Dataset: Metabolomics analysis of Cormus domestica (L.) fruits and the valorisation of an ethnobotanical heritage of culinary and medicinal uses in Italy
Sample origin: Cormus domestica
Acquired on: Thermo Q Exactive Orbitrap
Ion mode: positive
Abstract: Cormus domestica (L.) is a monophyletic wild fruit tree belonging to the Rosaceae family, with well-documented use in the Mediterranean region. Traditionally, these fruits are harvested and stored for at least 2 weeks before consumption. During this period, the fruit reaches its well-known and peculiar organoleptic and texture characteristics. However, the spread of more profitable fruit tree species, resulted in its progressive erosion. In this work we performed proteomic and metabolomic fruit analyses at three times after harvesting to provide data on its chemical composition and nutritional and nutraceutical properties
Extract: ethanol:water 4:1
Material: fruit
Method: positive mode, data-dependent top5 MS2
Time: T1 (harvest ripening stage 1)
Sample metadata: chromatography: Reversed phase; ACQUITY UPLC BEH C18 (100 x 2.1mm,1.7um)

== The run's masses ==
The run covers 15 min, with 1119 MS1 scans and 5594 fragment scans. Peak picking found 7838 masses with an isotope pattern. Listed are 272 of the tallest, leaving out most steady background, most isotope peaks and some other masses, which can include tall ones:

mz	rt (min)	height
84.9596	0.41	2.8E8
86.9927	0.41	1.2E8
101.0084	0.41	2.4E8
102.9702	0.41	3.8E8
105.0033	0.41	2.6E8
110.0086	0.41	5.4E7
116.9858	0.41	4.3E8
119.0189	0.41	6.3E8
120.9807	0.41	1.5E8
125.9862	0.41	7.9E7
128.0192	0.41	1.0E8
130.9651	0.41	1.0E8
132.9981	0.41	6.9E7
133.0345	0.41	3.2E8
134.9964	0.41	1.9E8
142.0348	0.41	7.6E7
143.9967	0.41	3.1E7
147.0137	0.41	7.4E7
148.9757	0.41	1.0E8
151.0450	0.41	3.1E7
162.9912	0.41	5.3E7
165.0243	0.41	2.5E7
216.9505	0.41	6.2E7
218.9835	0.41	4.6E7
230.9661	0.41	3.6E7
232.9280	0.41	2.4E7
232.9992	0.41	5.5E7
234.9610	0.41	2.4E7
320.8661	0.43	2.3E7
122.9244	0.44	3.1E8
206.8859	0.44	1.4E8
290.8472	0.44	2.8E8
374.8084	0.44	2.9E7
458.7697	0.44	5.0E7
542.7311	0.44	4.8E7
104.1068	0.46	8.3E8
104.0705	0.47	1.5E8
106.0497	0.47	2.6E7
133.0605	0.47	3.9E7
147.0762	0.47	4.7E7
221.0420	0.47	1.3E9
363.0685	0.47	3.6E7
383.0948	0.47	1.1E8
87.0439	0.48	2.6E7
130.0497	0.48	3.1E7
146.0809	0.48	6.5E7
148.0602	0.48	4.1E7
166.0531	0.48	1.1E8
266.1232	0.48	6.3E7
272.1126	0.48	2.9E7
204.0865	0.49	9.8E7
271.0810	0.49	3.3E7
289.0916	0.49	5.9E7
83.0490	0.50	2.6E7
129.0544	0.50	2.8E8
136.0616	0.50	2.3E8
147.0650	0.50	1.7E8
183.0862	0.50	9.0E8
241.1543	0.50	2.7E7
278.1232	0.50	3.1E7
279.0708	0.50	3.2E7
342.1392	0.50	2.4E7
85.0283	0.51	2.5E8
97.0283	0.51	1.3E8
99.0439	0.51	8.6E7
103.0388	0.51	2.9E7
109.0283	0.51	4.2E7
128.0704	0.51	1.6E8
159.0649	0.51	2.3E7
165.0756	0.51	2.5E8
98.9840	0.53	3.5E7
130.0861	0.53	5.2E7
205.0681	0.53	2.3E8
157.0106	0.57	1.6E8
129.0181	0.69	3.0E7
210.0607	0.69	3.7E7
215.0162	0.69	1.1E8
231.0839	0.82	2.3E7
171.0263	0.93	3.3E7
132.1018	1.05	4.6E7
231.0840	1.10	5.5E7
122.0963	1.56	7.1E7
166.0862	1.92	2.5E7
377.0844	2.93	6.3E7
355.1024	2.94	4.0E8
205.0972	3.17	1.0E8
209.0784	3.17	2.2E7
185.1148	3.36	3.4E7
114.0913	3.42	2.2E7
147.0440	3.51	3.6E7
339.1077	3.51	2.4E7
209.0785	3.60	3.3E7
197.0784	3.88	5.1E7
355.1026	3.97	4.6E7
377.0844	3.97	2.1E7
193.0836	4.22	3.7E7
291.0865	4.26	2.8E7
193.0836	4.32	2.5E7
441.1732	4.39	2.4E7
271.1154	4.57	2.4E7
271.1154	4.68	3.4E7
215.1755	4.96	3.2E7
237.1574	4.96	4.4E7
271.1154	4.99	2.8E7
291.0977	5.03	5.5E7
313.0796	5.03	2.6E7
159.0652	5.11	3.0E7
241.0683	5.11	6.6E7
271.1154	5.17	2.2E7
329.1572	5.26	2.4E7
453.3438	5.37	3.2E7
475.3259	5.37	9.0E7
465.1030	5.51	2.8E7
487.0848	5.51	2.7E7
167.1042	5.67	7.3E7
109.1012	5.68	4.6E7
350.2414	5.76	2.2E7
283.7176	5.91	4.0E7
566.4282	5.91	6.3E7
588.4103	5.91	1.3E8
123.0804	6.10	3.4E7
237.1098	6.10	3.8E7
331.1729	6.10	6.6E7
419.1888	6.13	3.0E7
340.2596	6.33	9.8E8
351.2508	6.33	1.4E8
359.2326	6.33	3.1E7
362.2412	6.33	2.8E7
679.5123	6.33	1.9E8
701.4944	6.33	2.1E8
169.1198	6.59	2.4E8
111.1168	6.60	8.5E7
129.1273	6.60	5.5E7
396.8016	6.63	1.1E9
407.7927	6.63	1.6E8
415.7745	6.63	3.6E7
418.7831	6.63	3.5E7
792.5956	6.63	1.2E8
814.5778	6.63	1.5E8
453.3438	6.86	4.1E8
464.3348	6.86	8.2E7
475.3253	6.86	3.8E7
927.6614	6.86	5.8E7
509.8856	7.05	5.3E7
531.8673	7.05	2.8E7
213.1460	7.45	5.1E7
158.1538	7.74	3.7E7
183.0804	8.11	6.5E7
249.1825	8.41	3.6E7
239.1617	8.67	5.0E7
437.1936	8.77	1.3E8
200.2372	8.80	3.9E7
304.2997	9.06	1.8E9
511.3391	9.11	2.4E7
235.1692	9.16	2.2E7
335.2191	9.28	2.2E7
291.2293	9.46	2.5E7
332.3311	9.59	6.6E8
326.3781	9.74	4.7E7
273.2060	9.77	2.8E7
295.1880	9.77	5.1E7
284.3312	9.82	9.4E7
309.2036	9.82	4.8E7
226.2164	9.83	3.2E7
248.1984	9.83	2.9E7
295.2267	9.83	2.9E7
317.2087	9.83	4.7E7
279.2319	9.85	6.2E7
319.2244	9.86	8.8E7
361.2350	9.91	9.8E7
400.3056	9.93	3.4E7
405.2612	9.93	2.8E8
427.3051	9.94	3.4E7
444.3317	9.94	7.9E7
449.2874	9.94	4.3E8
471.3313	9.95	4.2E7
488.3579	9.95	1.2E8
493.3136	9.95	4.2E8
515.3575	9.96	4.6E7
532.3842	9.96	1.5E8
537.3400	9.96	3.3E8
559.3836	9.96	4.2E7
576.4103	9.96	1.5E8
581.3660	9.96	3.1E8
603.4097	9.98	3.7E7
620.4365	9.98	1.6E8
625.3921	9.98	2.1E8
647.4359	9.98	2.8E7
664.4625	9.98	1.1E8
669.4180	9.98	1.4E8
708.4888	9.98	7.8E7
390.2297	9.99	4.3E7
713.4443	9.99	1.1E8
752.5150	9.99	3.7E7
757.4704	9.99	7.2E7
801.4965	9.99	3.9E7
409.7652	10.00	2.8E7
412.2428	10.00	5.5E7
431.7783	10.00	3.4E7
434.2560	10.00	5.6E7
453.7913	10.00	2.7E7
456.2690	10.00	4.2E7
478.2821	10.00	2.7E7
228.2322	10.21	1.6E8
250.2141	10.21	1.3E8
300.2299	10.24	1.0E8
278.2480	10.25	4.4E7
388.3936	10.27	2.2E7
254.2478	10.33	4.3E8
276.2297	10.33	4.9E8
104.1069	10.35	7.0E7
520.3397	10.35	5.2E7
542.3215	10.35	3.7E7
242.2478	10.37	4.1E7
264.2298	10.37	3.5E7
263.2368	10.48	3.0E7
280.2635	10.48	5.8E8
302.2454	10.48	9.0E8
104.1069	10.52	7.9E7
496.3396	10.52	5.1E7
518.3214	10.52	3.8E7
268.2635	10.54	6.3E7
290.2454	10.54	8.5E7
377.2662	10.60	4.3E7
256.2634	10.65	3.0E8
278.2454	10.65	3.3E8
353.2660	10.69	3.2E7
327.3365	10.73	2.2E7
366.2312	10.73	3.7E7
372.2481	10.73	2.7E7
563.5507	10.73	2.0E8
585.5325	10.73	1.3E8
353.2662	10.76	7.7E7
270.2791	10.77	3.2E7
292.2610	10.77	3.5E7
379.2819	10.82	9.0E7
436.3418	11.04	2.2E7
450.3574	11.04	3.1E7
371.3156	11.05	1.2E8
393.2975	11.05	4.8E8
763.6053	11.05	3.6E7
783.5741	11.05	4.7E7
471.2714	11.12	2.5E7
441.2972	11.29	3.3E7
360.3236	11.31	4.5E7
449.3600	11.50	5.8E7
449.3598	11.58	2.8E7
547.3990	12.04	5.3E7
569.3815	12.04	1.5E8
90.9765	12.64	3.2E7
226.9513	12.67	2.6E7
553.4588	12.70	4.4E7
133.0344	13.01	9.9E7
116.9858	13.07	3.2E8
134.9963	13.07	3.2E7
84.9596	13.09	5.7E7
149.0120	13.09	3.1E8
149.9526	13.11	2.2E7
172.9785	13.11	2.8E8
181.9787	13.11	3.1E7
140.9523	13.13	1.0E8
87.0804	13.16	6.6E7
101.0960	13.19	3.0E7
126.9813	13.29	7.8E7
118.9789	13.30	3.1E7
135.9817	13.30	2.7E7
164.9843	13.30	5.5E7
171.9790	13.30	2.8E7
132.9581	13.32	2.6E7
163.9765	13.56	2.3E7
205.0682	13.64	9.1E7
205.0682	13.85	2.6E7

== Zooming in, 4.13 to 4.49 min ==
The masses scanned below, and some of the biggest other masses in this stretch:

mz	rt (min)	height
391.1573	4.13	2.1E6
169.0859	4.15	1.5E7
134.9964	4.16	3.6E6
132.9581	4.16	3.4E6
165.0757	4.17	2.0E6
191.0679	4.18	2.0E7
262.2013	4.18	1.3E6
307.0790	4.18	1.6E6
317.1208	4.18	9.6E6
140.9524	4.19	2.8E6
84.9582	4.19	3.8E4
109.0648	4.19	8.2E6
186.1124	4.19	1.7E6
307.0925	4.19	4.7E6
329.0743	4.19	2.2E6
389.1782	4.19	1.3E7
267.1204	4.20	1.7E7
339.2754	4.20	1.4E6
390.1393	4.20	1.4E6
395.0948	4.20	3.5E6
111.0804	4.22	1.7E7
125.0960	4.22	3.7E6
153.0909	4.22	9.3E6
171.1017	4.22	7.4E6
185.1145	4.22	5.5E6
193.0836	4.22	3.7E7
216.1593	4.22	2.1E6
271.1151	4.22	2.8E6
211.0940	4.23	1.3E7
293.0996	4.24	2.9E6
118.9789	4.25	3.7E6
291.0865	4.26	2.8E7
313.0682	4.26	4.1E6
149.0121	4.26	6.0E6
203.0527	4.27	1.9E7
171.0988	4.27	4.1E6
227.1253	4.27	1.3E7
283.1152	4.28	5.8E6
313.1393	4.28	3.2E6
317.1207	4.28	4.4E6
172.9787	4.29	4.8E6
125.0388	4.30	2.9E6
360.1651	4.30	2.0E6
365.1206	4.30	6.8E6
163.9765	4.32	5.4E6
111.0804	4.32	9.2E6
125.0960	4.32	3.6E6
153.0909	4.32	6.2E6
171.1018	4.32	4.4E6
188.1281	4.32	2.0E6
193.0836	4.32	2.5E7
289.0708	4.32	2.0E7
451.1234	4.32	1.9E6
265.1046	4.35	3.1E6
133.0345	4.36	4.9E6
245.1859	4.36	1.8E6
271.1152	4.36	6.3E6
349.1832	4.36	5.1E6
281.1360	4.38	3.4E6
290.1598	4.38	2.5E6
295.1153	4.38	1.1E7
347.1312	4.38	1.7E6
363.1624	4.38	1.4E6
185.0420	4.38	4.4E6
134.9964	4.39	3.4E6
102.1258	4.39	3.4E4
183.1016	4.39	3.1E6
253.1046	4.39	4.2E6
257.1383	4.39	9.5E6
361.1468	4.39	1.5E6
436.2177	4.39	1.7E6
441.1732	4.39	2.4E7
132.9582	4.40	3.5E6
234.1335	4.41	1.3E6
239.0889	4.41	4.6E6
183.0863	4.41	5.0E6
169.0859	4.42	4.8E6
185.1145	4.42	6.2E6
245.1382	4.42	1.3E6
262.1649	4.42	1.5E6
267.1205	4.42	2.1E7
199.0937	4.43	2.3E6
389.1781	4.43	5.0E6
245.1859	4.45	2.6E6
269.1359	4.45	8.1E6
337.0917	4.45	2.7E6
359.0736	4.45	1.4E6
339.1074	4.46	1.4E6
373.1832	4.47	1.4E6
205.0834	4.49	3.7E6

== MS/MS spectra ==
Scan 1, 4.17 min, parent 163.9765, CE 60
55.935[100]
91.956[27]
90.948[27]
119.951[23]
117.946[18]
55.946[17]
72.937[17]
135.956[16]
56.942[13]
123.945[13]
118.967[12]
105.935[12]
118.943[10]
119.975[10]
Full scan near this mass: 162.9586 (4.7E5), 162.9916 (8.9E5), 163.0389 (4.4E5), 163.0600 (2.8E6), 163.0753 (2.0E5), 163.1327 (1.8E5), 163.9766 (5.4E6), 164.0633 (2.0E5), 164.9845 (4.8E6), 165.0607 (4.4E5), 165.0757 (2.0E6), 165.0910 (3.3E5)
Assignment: Likely inorganic or metal-containing ion. Estimated probability 0.80.

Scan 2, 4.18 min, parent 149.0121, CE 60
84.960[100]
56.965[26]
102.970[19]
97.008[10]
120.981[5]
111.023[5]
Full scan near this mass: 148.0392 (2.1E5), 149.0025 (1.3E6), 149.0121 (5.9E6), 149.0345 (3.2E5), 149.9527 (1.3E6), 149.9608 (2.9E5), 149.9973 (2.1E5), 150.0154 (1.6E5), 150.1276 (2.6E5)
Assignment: Likely calcium adduct ion: CaC3H9O4+. Estimated probability 0.72.

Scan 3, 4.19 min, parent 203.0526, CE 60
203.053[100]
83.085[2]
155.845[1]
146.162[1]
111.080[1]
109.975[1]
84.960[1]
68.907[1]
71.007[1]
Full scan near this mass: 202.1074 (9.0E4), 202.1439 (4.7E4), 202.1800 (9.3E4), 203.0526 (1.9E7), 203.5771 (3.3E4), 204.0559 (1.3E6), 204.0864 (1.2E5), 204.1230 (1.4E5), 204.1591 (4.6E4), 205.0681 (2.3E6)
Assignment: Ion formula probably C6H12NaO6+. A better scan would help confirm this.

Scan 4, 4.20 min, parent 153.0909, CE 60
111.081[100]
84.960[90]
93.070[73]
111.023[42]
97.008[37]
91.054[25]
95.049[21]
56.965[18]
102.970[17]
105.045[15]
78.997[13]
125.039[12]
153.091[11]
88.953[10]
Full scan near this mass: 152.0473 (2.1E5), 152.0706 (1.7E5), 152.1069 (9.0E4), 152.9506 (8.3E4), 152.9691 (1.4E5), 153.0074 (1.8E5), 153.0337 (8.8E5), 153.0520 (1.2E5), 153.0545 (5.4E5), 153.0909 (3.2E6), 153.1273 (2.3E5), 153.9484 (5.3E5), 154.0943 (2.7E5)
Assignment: Ion formula probably C9H13O2+. Some main peaks are unassigned, so the spectrum may be mixed.

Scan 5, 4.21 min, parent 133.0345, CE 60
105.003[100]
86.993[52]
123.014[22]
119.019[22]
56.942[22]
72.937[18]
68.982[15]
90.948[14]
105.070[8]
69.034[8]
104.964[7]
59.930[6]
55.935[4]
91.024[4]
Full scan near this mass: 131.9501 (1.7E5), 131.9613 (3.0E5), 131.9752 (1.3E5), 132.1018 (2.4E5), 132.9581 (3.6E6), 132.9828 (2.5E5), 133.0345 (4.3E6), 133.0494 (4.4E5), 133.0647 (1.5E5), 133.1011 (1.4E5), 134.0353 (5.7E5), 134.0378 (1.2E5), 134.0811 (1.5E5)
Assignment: Likely magnesium adduct ion: MgC3H9O4+. Estimated probability 0.97. The spectrum may be mixed.

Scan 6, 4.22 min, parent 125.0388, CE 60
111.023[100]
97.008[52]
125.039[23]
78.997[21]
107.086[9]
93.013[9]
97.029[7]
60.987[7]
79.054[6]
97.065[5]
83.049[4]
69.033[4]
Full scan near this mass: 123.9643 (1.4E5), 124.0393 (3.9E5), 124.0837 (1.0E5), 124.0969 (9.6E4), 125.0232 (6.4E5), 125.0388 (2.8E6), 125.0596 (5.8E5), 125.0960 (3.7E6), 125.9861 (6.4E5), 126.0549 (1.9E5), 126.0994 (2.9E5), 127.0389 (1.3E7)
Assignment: Likely aluminium adduct ion: AlC2H10O4+. Estimated probability 0.86. The spectrum may be mixed.

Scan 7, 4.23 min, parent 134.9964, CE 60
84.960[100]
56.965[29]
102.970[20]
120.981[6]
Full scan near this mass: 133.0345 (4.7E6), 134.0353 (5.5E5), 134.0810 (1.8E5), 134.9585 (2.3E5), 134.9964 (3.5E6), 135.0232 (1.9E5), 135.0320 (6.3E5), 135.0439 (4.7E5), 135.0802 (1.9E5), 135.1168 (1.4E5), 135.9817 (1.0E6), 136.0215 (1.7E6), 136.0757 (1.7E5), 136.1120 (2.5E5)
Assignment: Likely calcium adduct ion: CaC2H7O4+. Estimated probability 0.78.

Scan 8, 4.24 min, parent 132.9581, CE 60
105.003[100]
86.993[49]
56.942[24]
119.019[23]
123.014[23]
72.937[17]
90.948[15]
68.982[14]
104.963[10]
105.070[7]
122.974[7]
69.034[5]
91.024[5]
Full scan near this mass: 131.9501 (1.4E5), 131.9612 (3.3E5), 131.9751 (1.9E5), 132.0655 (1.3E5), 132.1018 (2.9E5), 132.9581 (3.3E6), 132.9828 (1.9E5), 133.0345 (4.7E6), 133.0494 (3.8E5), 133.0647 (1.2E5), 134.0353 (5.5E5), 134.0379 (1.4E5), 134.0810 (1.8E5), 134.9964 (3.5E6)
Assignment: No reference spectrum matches. No confident formula. The spectrum may be mixed.

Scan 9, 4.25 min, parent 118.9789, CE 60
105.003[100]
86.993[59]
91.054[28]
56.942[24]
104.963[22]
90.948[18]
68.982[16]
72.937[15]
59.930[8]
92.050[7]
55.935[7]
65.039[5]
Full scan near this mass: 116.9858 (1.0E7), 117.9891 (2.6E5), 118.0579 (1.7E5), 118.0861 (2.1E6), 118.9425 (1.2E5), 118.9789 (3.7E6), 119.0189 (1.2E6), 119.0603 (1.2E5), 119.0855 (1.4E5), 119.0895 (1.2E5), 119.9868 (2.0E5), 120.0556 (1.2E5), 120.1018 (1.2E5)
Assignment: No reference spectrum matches. No confident formula. Mass differences fit C2H4 to 90.948, C2H6O to 72.937.

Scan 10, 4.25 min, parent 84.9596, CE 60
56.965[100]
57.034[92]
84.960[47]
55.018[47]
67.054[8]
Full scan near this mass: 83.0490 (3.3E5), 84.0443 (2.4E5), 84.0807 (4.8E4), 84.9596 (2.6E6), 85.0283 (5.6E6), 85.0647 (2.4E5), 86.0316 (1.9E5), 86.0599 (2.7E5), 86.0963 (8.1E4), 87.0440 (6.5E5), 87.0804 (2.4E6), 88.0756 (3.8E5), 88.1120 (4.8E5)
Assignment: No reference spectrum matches. No confident formula. Mass differences fit CO to 56.965. The spectrum may be mixed.

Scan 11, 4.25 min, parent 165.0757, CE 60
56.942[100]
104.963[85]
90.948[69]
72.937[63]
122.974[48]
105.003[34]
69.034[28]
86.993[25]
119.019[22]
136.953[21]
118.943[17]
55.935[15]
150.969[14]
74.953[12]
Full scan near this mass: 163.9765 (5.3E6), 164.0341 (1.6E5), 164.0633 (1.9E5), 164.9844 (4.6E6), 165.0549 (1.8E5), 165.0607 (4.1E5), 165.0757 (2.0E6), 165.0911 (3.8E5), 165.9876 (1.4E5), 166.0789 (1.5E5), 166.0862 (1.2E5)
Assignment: Likely formula C6H12O5 ([M+H]+, ion C6H13O5+). Some main peaks are unassigned, so the spectrum may be mixed. The spectrum may be mixed.

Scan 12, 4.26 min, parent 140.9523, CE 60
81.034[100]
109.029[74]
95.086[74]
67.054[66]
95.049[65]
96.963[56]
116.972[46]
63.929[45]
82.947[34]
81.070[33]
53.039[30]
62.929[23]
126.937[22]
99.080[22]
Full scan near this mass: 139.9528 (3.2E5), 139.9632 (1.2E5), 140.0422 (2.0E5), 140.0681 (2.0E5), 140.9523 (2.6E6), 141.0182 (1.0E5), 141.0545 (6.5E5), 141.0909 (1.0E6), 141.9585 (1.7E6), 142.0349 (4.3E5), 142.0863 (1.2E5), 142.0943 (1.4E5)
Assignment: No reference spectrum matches. No confident formula. Mass differences fit CO2 to 96.963.

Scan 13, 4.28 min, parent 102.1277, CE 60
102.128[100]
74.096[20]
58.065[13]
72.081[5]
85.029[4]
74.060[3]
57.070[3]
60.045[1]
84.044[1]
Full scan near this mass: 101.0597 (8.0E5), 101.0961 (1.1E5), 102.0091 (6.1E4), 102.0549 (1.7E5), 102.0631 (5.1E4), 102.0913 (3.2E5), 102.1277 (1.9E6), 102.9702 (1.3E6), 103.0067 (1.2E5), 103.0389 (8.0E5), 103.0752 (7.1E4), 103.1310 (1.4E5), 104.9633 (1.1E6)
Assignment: Tentatively Triethylamine, CCN(CC)CC (C6H15N, [M+H]+). Estimated probability 0.61. Likely class: Organonitrogen compounds.
Structure candidates for C6H15N [M+H]+, most likely first:
  Triethylamine, CCN(CC)CC 61%
  something else 39%
Peak formulas, by exact mass:
  m/z 102.128 C6H16N+ precursor
  m/z 74.096 C4H12N+ loss of C2H4
  m/z 72.081 C4H10N+ loss of C2H6
  m/z 58.065 C3H8N+ loss of C3H8
  m/z 57.070 C4H9+ loss of C2H7N

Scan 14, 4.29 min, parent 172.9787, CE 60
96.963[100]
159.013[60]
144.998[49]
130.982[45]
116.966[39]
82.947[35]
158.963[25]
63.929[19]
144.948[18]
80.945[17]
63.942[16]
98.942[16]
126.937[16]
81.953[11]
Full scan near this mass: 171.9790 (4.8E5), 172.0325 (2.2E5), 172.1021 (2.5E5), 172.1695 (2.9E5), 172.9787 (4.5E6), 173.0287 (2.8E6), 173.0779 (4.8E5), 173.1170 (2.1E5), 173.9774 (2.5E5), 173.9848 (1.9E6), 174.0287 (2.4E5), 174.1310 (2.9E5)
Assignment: Likely inorganic or metal-containing ion. Estimated probability 0.80.

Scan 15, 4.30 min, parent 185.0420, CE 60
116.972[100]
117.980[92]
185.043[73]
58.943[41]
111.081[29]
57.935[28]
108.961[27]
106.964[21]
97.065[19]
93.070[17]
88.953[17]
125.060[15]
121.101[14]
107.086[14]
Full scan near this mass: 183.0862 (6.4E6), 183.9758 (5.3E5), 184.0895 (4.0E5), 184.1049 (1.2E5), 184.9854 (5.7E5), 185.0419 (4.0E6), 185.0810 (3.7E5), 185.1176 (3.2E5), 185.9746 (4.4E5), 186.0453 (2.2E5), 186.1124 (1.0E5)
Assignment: Ion formula probably C6H10NaO5+. Some main peaks are unassigned, so the spectrum may be mixed.

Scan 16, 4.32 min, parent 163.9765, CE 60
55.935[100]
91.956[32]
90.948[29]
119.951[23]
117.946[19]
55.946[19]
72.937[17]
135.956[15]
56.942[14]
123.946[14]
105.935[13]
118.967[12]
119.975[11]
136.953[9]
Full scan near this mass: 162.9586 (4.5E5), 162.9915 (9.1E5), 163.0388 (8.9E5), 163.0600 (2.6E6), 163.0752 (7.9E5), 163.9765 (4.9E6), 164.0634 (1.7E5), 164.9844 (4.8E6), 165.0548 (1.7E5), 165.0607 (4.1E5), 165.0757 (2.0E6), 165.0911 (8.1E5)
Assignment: Likely inorganic or metal-containing ion. Estimated probability 0.80.

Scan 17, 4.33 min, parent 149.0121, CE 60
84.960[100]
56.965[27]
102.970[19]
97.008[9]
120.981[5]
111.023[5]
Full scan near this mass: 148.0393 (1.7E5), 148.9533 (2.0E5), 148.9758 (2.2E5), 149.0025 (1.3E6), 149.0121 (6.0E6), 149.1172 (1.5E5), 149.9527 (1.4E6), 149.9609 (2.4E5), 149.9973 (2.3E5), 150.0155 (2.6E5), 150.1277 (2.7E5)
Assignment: Likely calcium adduct ion: CaC3H9O4+. Estimated probability 0.72.

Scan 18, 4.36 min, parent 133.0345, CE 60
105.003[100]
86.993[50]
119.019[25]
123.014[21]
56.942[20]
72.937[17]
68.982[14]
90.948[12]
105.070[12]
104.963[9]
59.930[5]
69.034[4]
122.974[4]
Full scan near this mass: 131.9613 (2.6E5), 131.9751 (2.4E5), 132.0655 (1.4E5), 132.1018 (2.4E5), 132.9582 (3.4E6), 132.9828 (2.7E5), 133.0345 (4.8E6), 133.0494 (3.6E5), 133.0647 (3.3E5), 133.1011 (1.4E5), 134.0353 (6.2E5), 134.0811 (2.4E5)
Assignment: Likely magnesium adduct ion: MgC3H9O4+. Estimated probability 0.97.

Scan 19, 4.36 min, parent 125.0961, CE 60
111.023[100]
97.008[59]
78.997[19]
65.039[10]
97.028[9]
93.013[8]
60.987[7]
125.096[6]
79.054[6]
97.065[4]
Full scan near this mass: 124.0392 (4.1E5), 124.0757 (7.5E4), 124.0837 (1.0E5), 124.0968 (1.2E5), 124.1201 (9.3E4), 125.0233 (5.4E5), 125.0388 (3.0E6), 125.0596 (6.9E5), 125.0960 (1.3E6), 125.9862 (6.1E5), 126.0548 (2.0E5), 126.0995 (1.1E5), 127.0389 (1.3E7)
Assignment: Likely formula C8H12O ([M+H]+, ion C8H13O+). Some main peaks are unassigned, so the spectrum may be mixed. The spectrum may be mixed.

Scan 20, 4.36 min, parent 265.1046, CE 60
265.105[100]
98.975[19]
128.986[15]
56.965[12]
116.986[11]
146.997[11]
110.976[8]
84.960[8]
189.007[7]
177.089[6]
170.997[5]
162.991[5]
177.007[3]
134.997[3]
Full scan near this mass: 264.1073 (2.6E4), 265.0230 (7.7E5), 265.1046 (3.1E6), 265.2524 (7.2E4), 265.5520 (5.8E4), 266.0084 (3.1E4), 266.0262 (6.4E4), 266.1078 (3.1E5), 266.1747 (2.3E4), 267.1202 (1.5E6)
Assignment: Ion formula probably C12H18NaO5+. This ion alone may not settle the call.

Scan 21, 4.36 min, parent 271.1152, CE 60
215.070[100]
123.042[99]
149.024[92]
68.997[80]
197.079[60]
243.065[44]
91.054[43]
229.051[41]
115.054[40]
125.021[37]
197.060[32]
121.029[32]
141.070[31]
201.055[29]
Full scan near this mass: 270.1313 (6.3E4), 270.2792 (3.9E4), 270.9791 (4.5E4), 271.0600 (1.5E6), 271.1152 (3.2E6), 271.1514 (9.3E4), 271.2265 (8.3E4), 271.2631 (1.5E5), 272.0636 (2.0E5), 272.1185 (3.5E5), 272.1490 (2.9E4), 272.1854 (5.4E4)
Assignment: Ion formula probably C11H20NaO6+. A better scan would help confirm this. Estimated probability 0.73.
Peak formulas, by exact mass:
  m/z 197.079 C8H14NaO4+ loss of C3H6O2
  m/z 141.070 C11H9+
  m/z 125.021 C4H6NaO3+ loss of C7H14O3
  m/z 123.042 C5H8NaO2+ loss of C6H12O4
  m/z 121.029 C7H5O2+
  m/z 115.054 C9H7+
  m/z 91.054 C7H7+
  m/z 68.997 C3HO2+

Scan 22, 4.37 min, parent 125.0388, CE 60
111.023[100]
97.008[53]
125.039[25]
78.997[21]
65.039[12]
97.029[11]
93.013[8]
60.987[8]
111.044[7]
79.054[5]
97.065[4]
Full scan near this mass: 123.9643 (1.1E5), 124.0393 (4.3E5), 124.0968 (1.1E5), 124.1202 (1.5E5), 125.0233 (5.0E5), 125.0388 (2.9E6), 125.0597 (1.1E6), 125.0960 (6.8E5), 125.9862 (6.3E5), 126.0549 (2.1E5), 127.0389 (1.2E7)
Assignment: Likely aluminium adduct ion: AlC2H10O4+. Estimated probability 0.86.

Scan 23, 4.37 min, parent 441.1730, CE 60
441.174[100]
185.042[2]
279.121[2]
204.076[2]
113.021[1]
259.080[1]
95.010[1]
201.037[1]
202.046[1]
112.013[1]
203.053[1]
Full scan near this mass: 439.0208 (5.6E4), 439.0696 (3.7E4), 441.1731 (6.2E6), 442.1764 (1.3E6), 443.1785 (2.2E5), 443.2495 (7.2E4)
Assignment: Tentatively COc1cc(CCCO)ccc1OC(CO)COC1OC(CO)C(O)C(O)C1O or a related isomer (C19H30O10, [M+Na]+). Estimated probability 0.51.
Structure candidates for C19H30O10 [M+Na]+, most likely first:
  COc1cc(CCCO)ccc1OC(CO)COC1OC(CO)C(O)C(O)C1O 18%
  CCC(O)c1ccc(OC(CO)COC2OC(CO)C(O)C(O)C2O)c(OC)c1 4%
  something else 78%
Peak formulas, by exact mass:
  m/z 441.174 C19H30NaO10+ precursor
  m/z 279.121 C13H20NaO5+ loss of C6H10O5
  m/z 204.076 C10H13NaO3+•
  m/z 203.053 C6H12NaO6+
  m/z 201.037 C6H10NaO6+
  m/z 185.042 C6H10NaO5+
  m/z 113.021 C3H6NaO3+
  m/z 95.010 C3H4NaO2+

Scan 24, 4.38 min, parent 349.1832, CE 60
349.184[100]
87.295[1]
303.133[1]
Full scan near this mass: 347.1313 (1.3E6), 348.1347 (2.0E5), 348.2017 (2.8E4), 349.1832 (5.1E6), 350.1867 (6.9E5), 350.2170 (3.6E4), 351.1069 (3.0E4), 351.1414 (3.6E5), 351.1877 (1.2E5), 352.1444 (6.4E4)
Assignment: The ion is C14H30NaO8+. This ion alone may not settle the call.

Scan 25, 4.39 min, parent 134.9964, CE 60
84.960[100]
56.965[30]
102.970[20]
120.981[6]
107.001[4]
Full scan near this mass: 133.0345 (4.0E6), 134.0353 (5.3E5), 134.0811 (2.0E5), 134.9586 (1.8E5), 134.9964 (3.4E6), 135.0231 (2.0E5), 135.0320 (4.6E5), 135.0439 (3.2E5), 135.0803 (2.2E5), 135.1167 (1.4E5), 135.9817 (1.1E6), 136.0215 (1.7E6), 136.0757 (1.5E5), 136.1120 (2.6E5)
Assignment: Likely calcium adduct ion: CaC2H7O4+. Estimated probability 0.78.

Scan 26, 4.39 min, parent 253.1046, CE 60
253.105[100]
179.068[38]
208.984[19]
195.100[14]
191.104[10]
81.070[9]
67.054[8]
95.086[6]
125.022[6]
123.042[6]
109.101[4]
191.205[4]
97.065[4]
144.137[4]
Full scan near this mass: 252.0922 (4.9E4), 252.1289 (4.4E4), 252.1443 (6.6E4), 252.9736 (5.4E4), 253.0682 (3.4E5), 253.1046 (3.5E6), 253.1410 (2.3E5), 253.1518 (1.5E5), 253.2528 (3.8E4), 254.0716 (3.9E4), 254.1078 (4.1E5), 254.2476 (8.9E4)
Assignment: Likely formula C11H18O5 ([M+Na]+, ion C11H18NaO5+). Estimated probability 0.83.
Peak formulas, by exact mass:
  m/z 253.105 C11H18NaO5+ precursor
  m/z 195.100 C9H16NaO3+ loss of C2H2O2
  m/z 191.104 C10H16NaO2+ loss of CH2O3
  m/z 179.068 C8H12NaO3+ loss of C3H6O2
  m/z 125.022 C4H6NaO3+ loss of C7H12O2
  m/z 123.042 C5H8NaO2+ loss of C6H10O3
  m/z 109.101 C8H13+ loss of C3H5NaO5
  m/z 97.065 C6H9O+ loss of C5H9NaO4
  m/z 95.086 C7H11+ loss of C4H7NaO5
  m/z 81.070 C6H9+ loss of C5H9NaO5
  m/z 67.054 C5H7+ loss of C6H11NaO5

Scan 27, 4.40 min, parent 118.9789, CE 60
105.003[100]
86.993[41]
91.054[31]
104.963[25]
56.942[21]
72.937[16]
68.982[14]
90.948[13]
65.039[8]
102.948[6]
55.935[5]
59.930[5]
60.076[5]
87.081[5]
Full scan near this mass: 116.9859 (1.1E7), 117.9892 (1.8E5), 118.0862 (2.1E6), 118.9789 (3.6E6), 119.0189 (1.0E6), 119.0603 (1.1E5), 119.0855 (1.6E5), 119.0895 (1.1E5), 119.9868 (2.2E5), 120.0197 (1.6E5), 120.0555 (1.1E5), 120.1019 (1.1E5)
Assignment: Likely iron adduct ion: FeC2H7O2+. Estimated probability 0.97.

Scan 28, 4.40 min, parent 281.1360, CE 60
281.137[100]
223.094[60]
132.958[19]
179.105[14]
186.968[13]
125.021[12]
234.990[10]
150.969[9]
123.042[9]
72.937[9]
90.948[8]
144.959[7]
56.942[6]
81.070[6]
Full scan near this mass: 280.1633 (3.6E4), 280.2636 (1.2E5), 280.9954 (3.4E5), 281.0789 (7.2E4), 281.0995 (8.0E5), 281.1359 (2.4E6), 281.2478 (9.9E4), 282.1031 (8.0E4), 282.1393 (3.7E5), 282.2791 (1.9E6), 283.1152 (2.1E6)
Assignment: Likely formula C13H22O5 ([M+Na]+, ion C13H22NaO5+). Estimated probability 0.73.
Peak formulas, by exact mass:
  m/z 281.137 C13H22NaO5+ precursor
  m/z 223.094 C10H16NaO4+ loss of C3H6O
  m/z 179.105 C9H16NaO2+ loss of C4H6O3
  m/z 125.021 C4H6NaO3+ loss of C9H16O2
  m/z 123.042 C5H8NaO2+ loss of C8H14O3
  m/z 81.070 C6H9+

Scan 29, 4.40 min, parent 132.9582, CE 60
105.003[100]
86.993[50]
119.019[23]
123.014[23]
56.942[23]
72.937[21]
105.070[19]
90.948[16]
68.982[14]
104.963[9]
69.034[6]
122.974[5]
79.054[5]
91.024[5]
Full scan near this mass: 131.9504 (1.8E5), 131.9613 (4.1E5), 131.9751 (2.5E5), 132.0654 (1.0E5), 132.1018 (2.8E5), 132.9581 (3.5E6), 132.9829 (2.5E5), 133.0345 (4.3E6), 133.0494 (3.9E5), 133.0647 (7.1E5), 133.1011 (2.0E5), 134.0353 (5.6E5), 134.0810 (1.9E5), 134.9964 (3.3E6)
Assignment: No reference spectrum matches. No confident formula. The spectrum may be mixed.

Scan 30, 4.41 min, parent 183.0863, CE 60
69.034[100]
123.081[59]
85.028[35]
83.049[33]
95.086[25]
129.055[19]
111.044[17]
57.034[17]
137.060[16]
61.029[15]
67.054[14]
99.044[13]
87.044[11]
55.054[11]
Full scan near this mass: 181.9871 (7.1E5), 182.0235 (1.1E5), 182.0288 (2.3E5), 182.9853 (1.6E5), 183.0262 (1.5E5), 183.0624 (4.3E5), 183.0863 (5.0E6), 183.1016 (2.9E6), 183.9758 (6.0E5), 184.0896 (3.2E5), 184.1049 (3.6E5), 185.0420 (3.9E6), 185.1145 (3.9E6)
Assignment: Likely Mannitol, OCC(O)C(O)C(O)C(O)CO or a close isomer (C6H14O6, [M+H]+). Estimated probability 0.78.
Peak formulas, by exact mass:
  m/z 129.055 C6H9O3+ loss of 3 H2O
  m/z 111.044 C6H7O2+
  m/z 99.044 C5H7O2+
  m/z 87.044 C4H7O2+
  m/z 85.028 C4H5O2+
  m/z 83.049 C5H7O+
  m/z 69.034 C4H5O+
  m/z 67.054 C5H7+
  m/z 61.029 C2H5O2+ loss of C4H10O4
  m/z 57.034 C3H5O+
  m/z 55.054 C4H7+

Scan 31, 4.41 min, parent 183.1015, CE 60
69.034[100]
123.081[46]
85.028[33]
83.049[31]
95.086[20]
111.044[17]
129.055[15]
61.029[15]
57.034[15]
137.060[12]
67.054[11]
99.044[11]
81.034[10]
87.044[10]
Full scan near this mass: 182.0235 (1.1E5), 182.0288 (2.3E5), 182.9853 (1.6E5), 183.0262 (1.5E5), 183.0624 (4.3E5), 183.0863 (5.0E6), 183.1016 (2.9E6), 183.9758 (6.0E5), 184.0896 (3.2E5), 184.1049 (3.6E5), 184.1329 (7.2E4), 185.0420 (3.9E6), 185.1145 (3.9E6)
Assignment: Likely formula C10H14O3 ([M+H]+, ion C10H15O3+). Estimated probability 0.76. The spectrum may be mixed.
Peak formulas, by exact mass:
  m/z 137.060 C8H9O2+ loss of C2H6O
  m/z 129.055 C6H9O3+ loss of C4H6
  m/z 123.081 C8H11O+ loss of C2H4O2
  m/z 111.044 C6H7O2+ loss of C4H8O
  m/z 99.044 C5H7O2+ loss of C5H8O
  m/z 95.086 C7H11+ loss of C3H4O3
  m/z 87.044 C4H7O2+ loss of C6H8O
  m/z 85.028 C4H5O2+ loss of C6H10O
  m/z 83.049 C5H7O+ loss of C5H8O2
  m/z 81.034 C5H5O+ loss of C5H10O2
  m/z 69.034 C4H5O+ loss of C6H10O2
  m/z 67.054 C5H7+ loss of C5H8O3
  m/z 61.029 C2H5O2+ loss of C8H10O
  m/z 57.034 C3H5O+ loss of C7H10O2

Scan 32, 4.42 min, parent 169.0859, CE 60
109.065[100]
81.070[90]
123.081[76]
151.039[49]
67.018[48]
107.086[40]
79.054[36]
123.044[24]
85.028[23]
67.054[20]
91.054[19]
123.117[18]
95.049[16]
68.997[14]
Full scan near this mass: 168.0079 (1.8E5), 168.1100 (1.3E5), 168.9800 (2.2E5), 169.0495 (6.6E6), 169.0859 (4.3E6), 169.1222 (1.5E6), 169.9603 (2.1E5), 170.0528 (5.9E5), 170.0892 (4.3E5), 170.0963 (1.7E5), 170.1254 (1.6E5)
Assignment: Likely formula C9H12O3 ([M+H]+, ion C9H13O3+). Estimated probability 0.82. The spectrum may be mixed.
Structure candidates for C9H12O3 [M+H]+, most likely first:
  8-oxaspiro[4.5]decane-7,9-dione, O=C1CC2(CCCC2)CC(=O)O1 6%
  6-oxaspiro[4.5]decane-7,9-dione, O=C1CC(=O)OC2(CCCC2)C1 4%
  6-butylpyran-2,4-dione, CCCCC1=CC(=O)CC(=O)O1 3%
  something else 87%
Peak formulas, by exact mass:
  m/z 123.081 C8H11O+ loss of CH2O2
  m/z 123.044 C7H7O2+ loss of C2H6O
  m/z 109.065 C7H9O+ loss of C2H4O2
  m/z 107.086 C8H11+ loss of CH2O3
  m/z 95.049 C6H7O+ loss of C3H6O2
  m/z 91.054 C7H7+ loss of C2H6O3
  m/z 85.028 C4H5O2+ loss of C5H8O
  m/z 81.070 C6H9+ loss of C3H4O3
  m/z 79.054 C6H7+ loss of C3H6O3
  m/z 68.997 C3HO2+ loss of C6H12O
  m/z 67.054 C5H7+ loss of C4H6O3
  m/z 67.018 C4H3O+ loss of C5H10O2

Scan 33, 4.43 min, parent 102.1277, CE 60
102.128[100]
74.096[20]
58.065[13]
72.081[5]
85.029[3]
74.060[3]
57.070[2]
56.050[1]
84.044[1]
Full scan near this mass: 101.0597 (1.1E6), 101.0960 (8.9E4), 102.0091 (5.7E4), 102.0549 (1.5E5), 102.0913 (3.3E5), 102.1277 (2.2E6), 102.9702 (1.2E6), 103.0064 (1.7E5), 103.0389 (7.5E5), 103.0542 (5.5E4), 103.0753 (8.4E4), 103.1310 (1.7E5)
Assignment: Tentatively Triethylamine, CCN(CC)CC (C6H15N, [M+H]+). Estimated probability 0.62. Likely class: Organonitrogen compounds.
Structure candidates for C6H15N [M+H]+, most likely first:
  Triethylamine, CCN(CC)CC 62%
  something else 38%
Peak formulas, by exact mass:
  m/z 102.128 C6H16N+ precursor
  m/z 74.096 C4H12N+ loss of C2H4
  m/z 72.081 C4H10N+ loss of C2H6
  m/z 58.065 C3H8N+ loss of C3H8
  m/z 57.070 C4H9+ loss of C2H7N

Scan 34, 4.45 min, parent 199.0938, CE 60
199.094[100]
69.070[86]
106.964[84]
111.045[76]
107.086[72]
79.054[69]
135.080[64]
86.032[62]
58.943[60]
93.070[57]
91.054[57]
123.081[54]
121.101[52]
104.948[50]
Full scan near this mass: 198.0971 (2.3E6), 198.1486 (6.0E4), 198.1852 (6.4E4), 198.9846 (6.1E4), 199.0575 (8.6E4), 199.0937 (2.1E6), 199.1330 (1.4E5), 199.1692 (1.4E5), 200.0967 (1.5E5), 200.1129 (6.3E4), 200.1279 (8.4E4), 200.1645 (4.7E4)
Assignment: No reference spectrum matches. No confident formula. Low-mass fragments fit 69.070 C5H9+.

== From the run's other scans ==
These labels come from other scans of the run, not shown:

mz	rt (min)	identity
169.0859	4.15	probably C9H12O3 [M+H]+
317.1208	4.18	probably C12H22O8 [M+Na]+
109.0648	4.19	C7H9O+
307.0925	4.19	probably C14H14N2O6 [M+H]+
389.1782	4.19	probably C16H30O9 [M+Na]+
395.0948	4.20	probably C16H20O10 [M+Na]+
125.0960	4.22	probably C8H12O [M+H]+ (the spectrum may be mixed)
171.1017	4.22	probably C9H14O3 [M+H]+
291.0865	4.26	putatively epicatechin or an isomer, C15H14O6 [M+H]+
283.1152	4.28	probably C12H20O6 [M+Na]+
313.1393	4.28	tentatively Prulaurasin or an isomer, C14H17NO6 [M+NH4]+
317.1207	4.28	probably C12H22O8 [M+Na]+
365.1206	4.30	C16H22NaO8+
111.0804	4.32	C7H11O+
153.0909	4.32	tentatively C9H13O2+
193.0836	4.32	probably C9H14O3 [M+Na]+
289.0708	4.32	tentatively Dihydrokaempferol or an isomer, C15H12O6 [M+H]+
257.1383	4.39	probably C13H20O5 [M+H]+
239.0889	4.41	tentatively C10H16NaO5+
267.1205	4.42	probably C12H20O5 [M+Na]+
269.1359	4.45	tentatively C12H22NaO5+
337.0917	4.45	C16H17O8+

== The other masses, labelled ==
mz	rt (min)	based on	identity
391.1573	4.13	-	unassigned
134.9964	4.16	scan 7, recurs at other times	probably a calcium adduct ion (perhaps background, or a peak's tail)
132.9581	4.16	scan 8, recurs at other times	unassigned (perhaps background, or a peak's tail)
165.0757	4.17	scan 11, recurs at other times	probably C6H12O5 [M+H]+ (the spectrum may be mixed) (perhaps background, or a peak's tail)
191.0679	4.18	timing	probably [M+Na]+ of the molecule that gives 169.0859 (C9H12O3)
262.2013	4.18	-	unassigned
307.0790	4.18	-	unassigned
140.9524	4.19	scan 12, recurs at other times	unassigned (perhaps background, or a peak's tail)
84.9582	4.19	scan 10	unassigned
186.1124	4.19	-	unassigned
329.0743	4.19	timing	probably [M+Na]+ of the molecule that gives 307.0925 (C14H14N2O6)
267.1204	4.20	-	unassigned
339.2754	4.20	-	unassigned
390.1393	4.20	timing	probably [M+NH4]+ of the molecule that gives 395.0948 (C16H20O10)
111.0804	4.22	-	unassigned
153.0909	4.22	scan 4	tentatively C9H13O2+ (the spectrum may be mixed)
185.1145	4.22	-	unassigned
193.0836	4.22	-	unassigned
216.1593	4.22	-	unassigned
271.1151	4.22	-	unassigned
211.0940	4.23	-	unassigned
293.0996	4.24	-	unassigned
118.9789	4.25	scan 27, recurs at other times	probably an iron adduct ion (perhaps background, or a peak's tail)
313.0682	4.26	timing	probably [M+Na]+ of the molecule that gives 291.0865 (putatively epicatechin or an isomer)
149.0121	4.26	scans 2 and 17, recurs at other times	probably a calcium adduct ion (perhaps background, or a peak's tail)
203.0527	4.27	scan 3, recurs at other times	tentatively C6H12NaO6+ (perhaps background, or a peak's tail)
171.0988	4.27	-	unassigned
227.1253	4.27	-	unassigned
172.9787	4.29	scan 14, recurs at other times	probably an inorganic or metal-containing ion (perhaps background, or a peak's tail)
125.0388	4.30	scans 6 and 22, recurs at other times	probably an aluminium adduct ion (perhaps background, or a peak's tail)
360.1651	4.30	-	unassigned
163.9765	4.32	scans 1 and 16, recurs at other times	probably an inorganic or metal-containing ion (perhaps background, or a peak's tail)
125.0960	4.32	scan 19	probably C8H12O [M+H]+ (the spectrum may be mixed)
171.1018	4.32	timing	probably [M+H]+ of the molecule that gives 193.0836 (C9H14O3)
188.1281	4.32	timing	probably [M+NH4]+ of the molecule that gives 193.0836 (C9H14O3)
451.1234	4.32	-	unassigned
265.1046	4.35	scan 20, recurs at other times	tentatively C12H18NaO5+ (perhaps background, or a peak's tail)
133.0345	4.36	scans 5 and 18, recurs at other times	probably a magnesium adduct ion (perhaps background, or a peak's tail)
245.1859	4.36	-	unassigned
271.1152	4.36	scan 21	tentatively C11H20NaO6+
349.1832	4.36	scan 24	probably C14H30NaO8+, in a PEG-type series, so probably a contaminant
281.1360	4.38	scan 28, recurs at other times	probably C13H22O5 [M+Na]+ (perhaps background, or a peak's tail)
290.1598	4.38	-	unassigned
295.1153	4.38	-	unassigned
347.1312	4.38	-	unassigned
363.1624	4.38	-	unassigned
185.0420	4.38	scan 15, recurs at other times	tentatively C6H10NaO5+ (the spectrum may be mixed) (perhaps background, or a peak's tail)
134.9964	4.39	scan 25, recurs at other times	probably a calcium adduct ion (perhaps background, or a peak's tail)
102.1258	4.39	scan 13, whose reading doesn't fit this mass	unassigned
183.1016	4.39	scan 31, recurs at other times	probably C10H14O3 [M+H]+ (the spectrum may be mixed) (perhaps background, or a peak's tail)
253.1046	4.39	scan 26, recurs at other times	probably C11H18O5 [M+Na]+ (perhaps background, or a peak's tail)
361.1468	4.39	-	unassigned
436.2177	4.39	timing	probably [M+NH4]+ of the molecule that gives 441.1732 (tentatively COc1cc(CCCO)ccc1OC(CO)COC1OC(CO)C(O)C(O)C1O or an isomer)
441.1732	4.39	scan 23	tentatively COc1cc(CCCO)ccc1OC(CO)COC1OC(CO)C(O)C(O)C1O or an isomer, C19H30O10 [M+Na]+
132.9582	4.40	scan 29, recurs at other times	unassigned (perhaps background, or a peak's tail)
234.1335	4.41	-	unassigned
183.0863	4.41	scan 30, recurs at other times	likely Mannitol or an isomer, C6H14O6 [M+H]+ (perhaps background, or a peak's tail)
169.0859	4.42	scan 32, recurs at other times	probably C9H12O3 [M+H]+ (the spectrum may be mixed) (perhaps background, or a peak's tail)
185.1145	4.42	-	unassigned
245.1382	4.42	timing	probably [M+H]+ of the molecule that gives 267.1205 (C12H20O5)
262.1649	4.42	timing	probably [M+NH4]+ of the molecule that gives 267.1205 (C12H20O5)
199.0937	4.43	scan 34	unassigned
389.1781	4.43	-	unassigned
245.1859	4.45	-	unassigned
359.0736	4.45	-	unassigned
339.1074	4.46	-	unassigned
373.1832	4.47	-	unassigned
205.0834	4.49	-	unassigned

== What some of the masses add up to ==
- At 4.15 min, 2 masses probably come from one molecule, C9H12O3: 169.0859 [M+H]+ and 191.0679 [M+Na]+.
- At 4.19 min, 2 masses probably come from one molecule, C14H14N2O6: 307.0925 [M+H]+ and 329.0743 [M+Na]+.
- At 4.20 min, 2 masses probably come from one molecule, C16H20O10: 395.0948 [M+Na]+ and 390.1393 [M+NH4]+.
- At 4.26 min, 2 masses probably come from one molecule, putatively epicatechin or an isomer (C15H14O6): 291.0865 [M+H]+ and 313.0682 [M+Na]+.
- At 4.32 min, 3 masses probably come from one molecule, C9H14O3: 193.0836 [M+Na]+, 171.1018 [M+H]+ and 188.1281 [M+NH4]+.
- At 4.39 min, 2 masses probably come from one molecule, tentatively COc1cc(CCCO)ccc1OC(CO)COC1OC(CO)C(O)C(O)C1O or an isomer (C19H30O10): 441.1732 [M+Na]+ and 436.2177 [M+NH4]+.
- At 4.42 min, 3 masses probably come from one molecule, C12H20O5: 267.1205 [M+Na]+, 245.1382 [M+H]+ and 262.1649 [M+NH4]+.